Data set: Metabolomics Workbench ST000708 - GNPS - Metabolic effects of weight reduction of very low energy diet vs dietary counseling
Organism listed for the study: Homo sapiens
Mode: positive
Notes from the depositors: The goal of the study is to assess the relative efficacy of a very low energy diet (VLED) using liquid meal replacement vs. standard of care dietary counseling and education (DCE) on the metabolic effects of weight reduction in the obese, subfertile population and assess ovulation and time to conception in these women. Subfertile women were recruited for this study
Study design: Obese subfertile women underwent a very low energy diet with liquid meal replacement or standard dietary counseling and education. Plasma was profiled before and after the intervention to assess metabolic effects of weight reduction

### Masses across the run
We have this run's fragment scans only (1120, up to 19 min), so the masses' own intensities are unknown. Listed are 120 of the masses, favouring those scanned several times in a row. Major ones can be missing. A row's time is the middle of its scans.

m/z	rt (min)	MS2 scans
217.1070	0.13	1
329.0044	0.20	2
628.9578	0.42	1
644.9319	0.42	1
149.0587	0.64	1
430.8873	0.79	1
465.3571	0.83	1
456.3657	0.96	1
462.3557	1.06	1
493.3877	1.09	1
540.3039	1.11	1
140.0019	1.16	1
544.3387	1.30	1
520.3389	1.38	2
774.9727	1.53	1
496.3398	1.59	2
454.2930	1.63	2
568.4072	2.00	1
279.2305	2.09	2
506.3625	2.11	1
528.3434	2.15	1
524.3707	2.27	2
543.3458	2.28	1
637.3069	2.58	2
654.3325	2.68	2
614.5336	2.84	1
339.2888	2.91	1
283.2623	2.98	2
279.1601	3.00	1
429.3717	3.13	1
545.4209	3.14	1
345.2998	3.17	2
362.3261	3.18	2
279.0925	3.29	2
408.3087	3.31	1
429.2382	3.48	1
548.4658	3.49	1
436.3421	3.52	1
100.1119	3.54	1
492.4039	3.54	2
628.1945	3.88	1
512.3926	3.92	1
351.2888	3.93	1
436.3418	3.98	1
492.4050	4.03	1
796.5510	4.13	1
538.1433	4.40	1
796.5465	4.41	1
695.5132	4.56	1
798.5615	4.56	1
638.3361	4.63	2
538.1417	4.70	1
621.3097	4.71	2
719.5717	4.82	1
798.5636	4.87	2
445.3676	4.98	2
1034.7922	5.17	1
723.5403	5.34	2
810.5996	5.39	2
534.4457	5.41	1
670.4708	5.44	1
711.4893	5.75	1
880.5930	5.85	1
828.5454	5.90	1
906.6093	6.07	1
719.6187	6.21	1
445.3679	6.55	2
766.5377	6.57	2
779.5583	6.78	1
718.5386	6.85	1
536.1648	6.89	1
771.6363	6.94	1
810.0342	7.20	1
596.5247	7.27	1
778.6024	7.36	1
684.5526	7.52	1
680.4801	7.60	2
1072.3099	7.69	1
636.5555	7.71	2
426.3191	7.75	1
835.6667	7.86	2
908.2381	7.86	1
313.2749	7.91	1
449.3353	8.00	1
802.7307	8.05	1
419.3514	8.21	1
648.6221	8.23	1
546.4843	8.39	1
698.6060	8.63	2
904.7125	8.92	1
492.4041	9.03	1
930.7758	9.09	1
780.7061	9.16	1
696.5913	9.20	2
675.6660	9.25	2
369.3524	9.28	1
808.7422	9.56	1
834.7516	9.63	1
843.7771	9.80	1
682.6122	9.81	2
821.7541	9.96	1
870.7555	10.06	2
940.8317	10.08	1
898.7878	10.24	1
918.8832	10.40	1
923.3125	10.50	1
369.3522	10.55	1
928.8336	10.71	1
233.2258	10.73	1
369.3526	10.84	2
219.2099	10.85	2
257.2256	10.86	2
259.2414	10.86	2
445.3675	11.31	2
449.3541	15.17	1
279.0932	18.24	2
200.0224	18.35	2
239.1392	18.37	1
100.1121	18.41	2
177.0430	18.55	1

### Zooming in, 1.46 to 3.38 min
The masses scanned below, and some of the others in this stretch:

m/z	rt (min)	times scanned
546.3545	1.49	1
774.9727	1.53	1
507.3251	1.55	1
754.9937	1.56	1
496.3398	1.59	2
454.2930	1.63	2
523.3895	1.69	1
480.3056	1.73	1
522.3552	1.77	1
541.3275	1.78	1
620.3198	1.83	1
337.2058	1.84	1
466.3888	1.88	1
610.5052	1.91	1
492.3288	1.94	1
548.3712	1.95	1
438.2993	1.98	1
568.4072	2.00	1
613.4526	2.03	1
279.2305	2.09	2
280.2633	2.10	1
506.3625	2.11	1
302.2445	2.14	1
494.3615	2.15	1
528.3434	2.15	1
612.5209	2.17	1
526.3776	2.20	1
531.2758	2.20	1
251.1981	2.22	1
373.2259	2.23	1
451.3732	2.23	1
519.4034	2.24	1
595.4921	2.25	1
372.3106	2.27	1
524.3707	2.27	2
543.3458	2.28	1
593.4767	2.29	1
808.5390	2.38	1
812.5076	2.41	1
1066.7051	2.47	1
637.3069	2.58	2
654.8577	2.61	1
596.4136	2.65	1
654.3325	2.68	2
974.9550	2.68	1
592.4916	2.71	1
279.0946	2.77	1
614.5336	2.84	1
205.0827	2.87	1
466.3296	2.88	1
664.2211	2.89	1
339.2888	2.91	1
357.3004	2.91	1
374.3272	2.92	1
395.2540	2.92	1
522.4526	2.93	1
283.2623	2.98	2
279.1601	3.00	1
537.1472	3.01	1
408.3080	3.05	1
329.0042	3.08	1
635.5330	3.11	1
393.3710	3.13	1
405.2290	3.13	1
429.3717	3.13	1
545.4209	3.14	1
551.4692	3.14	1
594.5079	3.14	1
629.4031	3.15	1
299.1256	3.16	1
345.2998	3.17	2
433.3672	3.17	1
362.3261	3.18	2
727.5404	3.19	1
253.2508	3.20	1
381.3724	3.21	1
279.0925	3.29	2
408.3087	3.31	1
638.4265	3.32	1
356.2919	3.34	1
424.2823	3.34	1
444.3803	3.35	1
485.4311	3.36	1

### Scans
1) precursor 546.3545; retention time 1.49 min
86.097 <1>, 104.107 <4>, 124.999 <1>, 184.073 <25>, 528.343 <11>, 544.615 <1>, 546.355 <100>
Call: [M+H]+ of LPC 20:3, C28H52NO7P (rule-based lipid annotation). The chain is known only by its carbons and double bonds.
Annotated peaks: m/z 546.355 C28H53NO7P+ precursor; m/z 528.343 C28H51NO6P+; m/z 184.073 C5H15NO4P+; m/z 124.999 C2H6O4P+; m/z 104.107 C5H14NO+

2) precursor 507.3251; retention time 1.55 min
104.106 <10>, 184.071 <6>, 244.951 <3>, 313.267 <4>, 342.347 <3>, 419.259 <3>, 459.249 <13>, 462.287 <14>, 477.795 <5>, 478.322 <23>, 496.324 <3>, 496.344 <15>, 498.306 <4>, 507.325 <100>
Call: Small ions: 104.106 C5H14NO+. Commonly read as 104.106 (choline), though other structures fit. No formula scored well. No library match.

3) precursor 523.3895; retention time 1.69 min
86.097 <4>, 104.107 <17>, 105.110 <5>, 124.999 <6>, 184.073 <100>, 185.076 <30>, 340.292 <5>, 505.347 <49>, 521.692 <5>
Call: A weak lead: LPC O-18:2, C26H52NO6P, [M+NH4]+.
Annotated peaks: m/z 184.073 C5H15NO4P+; m/z 124.999 C2H6O4P+; m/z 104.107 C5H14NO+

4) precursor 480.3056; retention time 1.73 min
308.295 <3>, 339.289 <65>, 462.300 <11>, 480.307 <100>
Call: LPE 18:1, C23H46NO7P, [M+H]+ (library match). Double-bond position and branching are not determined. (lysophosphatidylethanolamine).
Annotated peaks: m/z 480.307 C23H47NO7P+ precursor; m/z 462.300 C23H45NO6P+; m/z 339.289 C21H39O3+; m/z 308.295 C20H38NO+

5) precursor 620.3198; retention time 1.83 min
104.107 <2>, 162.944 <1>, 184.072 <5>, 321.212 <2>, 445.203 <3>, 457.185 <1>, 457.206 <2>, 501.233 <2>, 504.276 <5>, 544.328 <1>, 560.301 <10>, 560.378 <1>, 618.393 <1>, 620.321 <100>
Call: Mass differences fit C2H4O2 to 560.301. Small ions: 104.107 C5H14NO+. Commonly read as 104.107 (choline), though other structures fit. No formula scored well. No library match.

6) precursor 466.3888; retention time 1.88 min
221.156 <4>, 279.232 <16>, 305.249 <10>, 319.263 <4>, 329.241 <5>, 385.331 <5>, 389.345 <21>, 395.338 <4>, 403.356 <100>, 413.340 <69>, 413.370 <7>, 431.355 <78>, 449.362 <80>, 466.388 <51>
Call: Composition C28H52NO4+; not identified further.
Annotated peaks: m/z 466.388 C28H52NO4+ precursor; m/z 449.362 C28H49O4+; m/z 431.355 C28H47O3+; m/z 413.340 C28H45O2+; m/z 403.356 C27H47O2+; m/z 385.331 C23H45O4+; m/z 319.263 C21H35O2+; m/z 305.249 C20H33O2+; m/z 279.232 C18H31O2+

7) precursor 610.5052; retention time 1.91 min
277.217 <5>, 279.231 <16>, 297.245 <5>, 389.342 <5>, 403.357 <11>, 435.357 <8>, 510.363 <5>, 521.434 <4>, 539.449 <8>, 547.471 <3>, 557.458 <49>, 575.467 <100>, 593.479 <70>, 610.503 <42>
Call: Likely formula C36H64O6 ([M+NH4]+, ion C36H68NO6+).
Annotated peaks: m/z 610.503 C36H68NO6+ precursor; m/z 593.479 C36H65O6+; m/z 575.467 C36H63O5+; m/z 557.458 C36H61O4+; m/z 539.449 C36H59O3+; m/z 403.357 C27H47O2+; m/z 389.342 C26H45O2+; m/z 279.231 C18H31O2+; m/z 277.217 C18H29O2+

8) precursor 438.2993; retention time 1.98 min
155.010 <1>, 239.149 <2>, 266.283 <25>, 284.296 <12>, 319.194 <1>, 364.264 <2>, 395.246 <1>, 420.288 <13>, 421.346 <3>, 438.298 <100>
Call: Lipid LPE O-16:1 (C21H44NO6P, [M+H]+); chains and positions are not fixed.
Annotated peaks: m/z 438.298 C21H45NO6P+ precursor; m/z 420.288 C21H43NO5P+; m/z 284.296 C18H38NO+; m/z 266.283 C18H36N+; m/z 155.010 C3H8O5P+

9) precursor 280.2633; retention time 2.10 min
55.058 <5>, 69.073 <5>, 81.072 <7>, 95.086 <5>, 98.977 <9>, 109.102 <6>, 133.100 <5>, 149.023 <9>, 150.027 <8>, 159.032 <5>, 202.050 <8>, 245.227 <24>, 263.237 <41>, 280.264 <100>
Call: Composition C18H34NO+; not identified further.
Annotated peaks: m/z 280.264 C18H34NO+ precursor; m/z 263.237 C18H31O+; m/z 245.227 C18H29+; m/z 133.100 C10H13+; m/z 95.086 C7H11+

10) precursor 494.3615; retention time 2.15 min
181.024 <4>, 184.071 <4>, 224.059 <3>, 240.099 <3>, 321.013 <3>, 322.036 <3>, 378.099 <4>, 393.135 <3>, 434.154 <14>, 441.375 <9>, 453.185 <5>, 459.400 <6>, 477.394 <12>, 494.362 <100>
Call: Best ion formula, uncertain: C25H53NO6P+.

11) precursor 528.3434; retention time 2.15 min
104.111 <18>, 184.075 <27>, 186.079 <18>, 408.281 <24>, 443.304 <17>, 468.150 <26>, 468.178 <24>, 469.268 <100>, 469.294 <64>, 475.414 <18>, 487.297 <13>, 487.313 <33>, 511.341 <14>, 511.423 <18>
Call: Mass differences fit C3H9N to 469.268. Ranked ion formulas (unconfirmed): C26H52NNaO6P+, score 0.09. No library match.

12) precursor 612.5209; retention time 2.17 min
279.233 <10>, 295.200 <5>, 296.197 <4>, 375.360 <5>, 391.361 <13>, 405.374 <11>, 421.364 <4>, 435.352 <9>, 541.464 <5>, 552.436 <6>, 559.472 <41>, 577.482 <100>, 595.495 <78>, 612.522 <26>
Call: Likely formula C36H66O6 ([M+NH4]+, ion C36H70NO6+).
Annotated peaks: m/z 612.522 C36H70NO6+ precursor; m/z 595.495 C36H67O6+; m/z 577.482 C36H65O5+; m/z 559.472 C36H63O4+; m/z 541.464 C36H61O3+; m/z 405.374 C27H49O2+; m/z 375.360 C26H47O+; m/z 279.233 C18H31O2+

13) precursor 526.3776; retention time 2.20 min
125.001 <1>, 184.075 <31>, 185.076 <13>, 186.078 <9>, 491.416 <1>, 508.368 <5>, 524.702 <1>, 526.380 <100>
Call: Composition C26H55NO7P+; not identified further. Class: Glycerophospholipids. What was isolated is the M+2 isotope of that ion.

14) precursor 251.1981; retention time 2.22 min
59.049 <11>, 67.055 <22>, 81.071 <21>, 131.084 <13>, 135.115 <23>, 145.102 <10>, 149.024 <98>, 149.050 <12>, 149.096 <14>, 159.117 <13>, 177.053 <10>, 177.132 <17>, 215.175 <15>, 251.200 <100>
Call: Small ions: 59.049 C3H7O+. No formula scored well. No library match.

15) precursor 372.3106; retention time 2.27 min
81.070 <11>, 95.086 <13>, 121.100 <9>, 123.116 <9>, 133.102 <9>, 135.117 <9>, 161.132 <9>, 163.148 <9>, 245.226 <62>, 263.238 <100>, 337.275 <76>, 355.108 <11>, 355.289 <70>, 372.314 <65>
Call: Mass differences fit H2O + NH3 to 337.275. Small ions: 163.148 C12H19+, 161.132 C12H17+, 135.117 C10H15+, 133.102 C10H13+, 123.116 C9H15+, 95.086 C7H11+, 81.070 C6H9+. No formula scored well. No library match.

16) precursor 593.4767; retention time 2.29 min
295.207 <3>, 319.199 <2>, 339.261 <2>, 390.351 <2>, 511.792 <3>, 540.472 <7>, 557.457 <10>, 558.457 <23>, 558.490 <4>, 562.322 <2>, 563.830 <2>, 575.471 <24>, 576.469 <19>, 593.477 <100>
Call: Best ion formula, uncertain: C36H65O6+. This scan alone may not settle the call.

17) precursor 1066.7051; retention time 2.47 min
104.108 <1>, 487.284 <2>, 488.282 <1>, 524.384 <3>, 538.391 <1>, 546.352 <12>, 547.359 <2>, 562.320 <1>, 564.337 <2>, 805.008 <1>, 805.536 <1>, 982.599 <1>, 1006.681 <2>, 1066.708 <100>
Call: Mass differences fit C2H4O2 to 1006.681. Small ions: 104.108 C5H14NO+. No formula scored well. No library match.

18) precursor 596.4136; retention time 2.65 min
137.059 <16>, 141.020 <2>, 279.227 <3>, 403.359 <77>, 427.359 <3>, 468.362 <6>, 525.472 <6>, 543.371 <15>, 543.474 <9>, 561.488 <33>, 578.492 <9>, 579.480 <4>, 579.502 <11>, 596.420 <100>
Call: Likely formula C33H54O8 ([M+NH4]+, ion C33H58NO8+).
Annotated peaks: m/z 596.420 C33H58NO8+ precursor; m/z 543.371 C33H51O6+; m/z 427.359 C29H47O2+; m/z 403.359 C27H47O2+; m/z 137.059 C8H9O2+

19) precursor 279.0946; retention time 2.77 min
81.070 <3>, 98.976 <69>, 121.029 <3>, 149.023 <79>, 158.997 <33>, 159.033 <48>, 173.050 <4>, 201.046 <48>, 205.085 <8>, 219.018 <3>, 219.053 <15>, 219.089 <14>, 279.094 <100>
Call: Composition C18H16OP+; not identified further. Much of the strong signal is not assigned to this ion.

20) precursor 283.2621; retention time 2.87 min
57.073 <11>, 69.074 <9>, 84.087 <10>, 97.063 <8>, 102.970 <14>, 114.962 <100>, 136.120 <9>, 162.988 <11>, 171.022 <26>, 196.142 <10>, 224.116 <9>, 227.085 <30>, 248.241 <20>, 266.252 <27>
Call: Best ion formula, uncertain: C18H35O2+. This scan alone may not settle the call.

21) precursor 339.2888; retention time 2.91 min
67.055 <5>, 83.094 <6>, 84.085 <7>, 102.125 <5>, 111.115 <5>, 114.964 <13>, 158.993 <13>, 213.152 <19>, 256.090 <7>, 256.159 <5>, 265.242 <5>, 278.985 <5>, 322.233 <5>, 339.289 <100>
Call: Best ion formula, uncertain: C21H39O3+. Another ion of the same compound would help confirm this.

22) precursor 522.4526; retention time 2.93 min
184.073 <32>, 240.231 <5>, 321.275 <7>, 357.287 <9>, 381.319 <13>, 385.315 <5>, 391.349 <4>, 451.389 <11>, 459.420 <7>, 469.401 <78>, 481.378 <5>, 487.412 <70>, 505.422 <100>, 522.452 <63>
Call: Ranked ion formulas (unconfirmed): C32H60NO4+, score 0.75. Assuming C32H60NO4+: fragments: 505.422 C32H57O4+, 487.412 C32H55O3+, 469.401 C32H53O2+, 459.420 C31H55O2+, 240.231 C15H30NO+. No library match.

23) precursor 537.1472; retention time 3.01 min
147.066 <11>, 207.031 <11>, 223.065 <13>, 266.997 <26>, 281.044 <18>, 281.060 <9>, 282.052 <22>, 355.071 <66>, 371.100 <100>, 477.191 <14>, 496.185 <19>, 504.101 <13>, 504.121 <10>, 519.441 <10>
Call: Reads as siloxane background ion. This scan alone may not settle the call.

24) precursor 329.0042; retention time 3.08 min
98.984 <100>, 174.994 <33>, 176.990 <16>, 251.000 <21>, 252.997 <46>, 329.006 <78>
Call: Best ion formula, uncertain: C9H19Cl3O4P+. What was isolated is the M+2 isotope of that ion.

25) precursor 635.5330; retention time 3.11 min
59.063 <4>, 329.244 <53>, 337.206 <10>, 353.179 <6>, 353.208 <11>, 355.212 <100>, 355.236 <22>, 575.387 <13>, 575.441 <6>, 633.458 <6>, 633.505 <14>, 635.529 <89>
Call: Best ion formula, uncertain: C38H71N2O5+. Another ion of the same compound would help confirm this.

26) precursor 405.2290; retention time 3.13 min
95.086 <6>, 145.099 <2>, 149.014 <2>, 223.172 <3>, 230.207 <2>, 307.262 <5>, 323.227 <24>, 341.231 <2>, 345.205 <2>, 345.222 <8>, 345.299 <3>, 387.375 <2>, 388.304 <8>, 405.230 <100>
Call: Small ions: 95.086 C7H11+. No formula scored well. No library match.

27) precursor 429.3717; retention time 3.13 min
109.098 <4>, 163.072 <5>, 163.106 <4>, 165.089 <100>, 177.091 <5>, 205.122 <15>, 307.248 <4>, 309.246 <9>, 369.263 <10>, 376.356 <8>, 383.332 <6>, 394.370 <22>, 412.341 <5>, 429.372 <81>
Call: Composition C29H49O2+; not identified further.

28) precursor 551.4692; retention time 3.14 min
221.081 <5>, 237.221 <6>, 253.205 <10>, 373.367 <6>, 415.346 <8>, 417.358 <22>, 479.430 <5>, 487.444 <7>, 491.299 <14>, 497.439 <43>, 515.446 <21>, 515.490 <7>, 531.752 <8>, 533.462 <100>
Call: Best ion formula, uncertain: C34H63O5+. This scan alone may not settle the call.

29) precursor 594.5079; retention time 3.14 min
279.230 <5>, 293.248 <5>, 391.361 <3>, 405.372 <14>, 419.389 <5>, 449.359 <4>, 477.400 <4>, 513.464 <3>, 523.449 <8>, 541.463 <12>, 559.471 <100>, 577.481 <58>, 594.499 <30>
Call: Likely formula C36H64O5 ([M+NH4]+, ion C36H68NO5+).
Annotated peaks: m/z 577.481 C36H65O5+; m/z 559.471 C36H63O4+; m/z 541.463 C36H61O3+; m/z 523.449 C36H59O2+; m/z 419.389 C28H51O2+; m/z 405.372 C27H49O2+; m/z 293.248 C19H33O2+

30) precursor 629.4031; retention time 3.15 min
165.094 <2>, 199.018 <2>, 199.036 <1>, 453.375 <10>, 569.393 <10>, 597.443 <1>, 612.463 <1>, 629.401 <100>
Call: Best ion formula, uncertain: C35H58NaO8+.

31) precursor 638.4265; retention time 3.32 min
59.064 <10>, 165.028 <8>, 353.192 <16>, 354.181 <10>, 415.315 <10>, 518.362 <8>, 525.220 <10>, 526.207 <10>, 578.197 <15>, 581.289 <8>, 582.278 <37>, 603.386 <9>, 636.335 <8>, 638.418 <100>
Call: Mass differences fit H2O + NH3 to 603.386. No formula scored well. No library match.

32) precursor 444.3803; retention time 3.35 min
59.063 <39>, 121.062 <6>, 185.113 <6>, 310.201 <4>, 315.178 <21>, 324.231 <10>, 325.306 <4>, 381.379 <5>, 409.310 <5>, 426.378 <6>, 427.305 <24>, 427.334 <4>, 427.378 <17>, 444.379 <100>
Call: No formula scored well. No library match.

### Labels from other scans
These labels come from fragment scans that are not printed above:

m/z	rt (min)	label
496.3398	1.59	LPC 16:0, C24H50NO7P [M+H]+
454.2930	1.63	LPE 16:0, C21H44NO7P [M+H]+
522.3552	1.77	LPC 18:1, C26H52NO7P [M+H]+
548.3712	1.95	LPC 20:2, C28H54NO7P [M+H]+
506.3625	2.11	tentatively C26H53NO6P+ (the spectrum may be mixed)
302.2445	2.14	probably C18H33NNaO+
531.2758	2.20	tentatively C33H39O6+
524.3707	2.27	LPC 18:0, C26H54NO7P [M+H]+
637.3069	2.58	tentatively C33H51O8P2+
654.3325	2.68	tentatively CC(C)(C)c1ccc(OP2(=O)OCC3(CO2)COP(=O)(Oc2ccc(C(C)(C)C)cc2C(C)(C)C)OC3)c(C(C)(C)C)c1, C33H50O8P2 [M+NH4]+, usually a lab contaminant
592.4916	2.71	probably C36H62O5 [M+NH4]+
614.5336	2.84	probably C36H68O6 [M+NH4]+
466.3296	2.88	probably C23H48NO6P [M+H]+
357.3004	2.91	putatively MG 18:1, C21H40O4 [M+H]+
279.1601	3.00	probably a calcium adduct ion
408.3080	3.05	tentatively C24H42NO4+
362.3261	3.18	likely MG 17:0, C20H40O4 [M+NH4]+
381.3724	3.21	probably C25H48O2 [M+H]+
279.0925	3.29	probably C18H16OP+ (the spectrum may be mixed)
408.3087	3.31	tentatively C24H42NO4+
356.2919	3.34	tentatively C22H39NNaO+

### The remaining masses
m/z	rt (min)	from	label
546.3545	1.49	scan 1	LPC 20:3, C28H52NO7P [M+H]+
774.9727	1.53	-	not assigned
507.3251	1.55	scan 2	not assigned
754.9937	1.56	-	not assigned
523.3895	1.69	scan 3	tentatively LPC O-18:2, C26H52NO6P [M+NH4]+
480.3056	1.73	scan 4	putatively LPE 18:1, C23H46NO7P [M+H]+
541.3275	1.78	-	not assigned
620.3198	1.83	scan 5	not assigned
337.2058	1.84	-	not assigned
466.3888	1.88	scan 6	C28H52NO4+
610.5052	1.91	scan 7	probably C36H64O6 [M+NH4]+
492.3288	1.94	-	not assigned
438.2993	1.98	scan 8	LPE O-16:1, C21H44NO6P [M+H]+
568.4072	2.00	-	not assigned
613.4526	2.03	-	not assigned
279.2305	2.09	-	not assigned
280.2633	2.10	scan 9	C18H34NO+
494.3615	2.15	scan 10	tentatively C25H53NO6P+
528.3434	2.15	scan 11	not assigned
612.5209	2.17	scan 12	probably C36H66O6 [M+NH4]+
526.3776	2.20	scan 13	perhaps an isotope peak of C26H55NO7P+
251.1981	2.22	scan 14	not assigned
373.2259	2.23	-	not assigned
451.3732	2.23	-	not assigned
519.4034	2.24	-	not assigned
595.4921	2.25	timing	probably [M+H]+ of the molecule that gives 612.5209 (C36H66O6)
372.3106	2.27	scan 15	not assigned
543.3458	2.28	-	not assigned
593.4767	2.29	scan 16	tentatively C36H65O6+
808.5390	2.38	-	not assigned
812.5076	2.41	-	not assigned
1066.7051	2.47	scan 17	not assigned
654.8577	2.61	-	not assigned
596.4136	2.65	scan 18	probably C33H54O8 [M+NH4]+
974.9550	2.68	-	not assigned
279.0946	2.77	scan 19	probably C18H16OP+ (the spectrum may be mixed)
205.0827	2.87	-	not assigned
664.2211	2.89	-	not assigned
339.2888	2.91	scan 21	tentatively C21H39O3+
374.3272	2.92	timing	probably [M+NH4]+ of the molecule that gives 357.3004 (putatively MG 18:1)
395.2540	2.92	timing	probably [M+K]+ of the molecule that gives 357.3004 (putatively MG 18:1)
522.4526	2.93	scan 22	not assigned
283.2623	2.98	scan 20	tentatively C18H35O2+
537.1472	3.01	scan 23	probably a siloxane background ion
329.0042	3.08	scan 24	perhaps an isotope peak of C9H19Cl3O4P+
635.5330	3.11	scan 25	tentatively C38H71N2O5+
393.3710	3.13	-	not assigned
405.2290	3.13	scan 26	not assigned
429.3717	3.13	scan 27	probably C29H49O2+
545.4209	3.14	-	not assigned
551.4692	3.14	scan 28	tentatively C34H63O5+
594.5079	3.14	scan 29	probably C36H64O5 [M+NH4]+
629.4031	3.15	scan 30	tentatively C35H58NaO8+
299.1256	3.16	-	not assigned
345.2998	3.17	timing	probably [M+H]+ of the molecule that gives 362.3261 (likely MG 17:0)
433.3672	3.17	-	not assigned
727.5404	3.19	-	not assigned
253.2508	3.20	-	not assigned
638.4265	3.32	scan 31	not assigned
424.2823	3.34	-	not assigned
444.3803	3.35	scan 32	not assigned
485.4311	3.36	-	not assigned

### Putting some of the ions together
- At 2.17 min, 2 masses probably come from one molecule, C36H66O6: 612.5209 [M+NH4]+ and 595.4921 [M+H]+.
- At 2.91 min, 3 masses probably come from one molecule, putatively MG 18:1 (C21H40O4): 357.3004 [M+H]+, 374.3272 [M+NH4]+ and 395.2540 [M+K]+.
- At 3.18 min, 2 masses probably come from one molecule, likely MG 17:0 (C20H40O4): 362.3261 [M+NH4]+ and 345.2998 [M+H]+.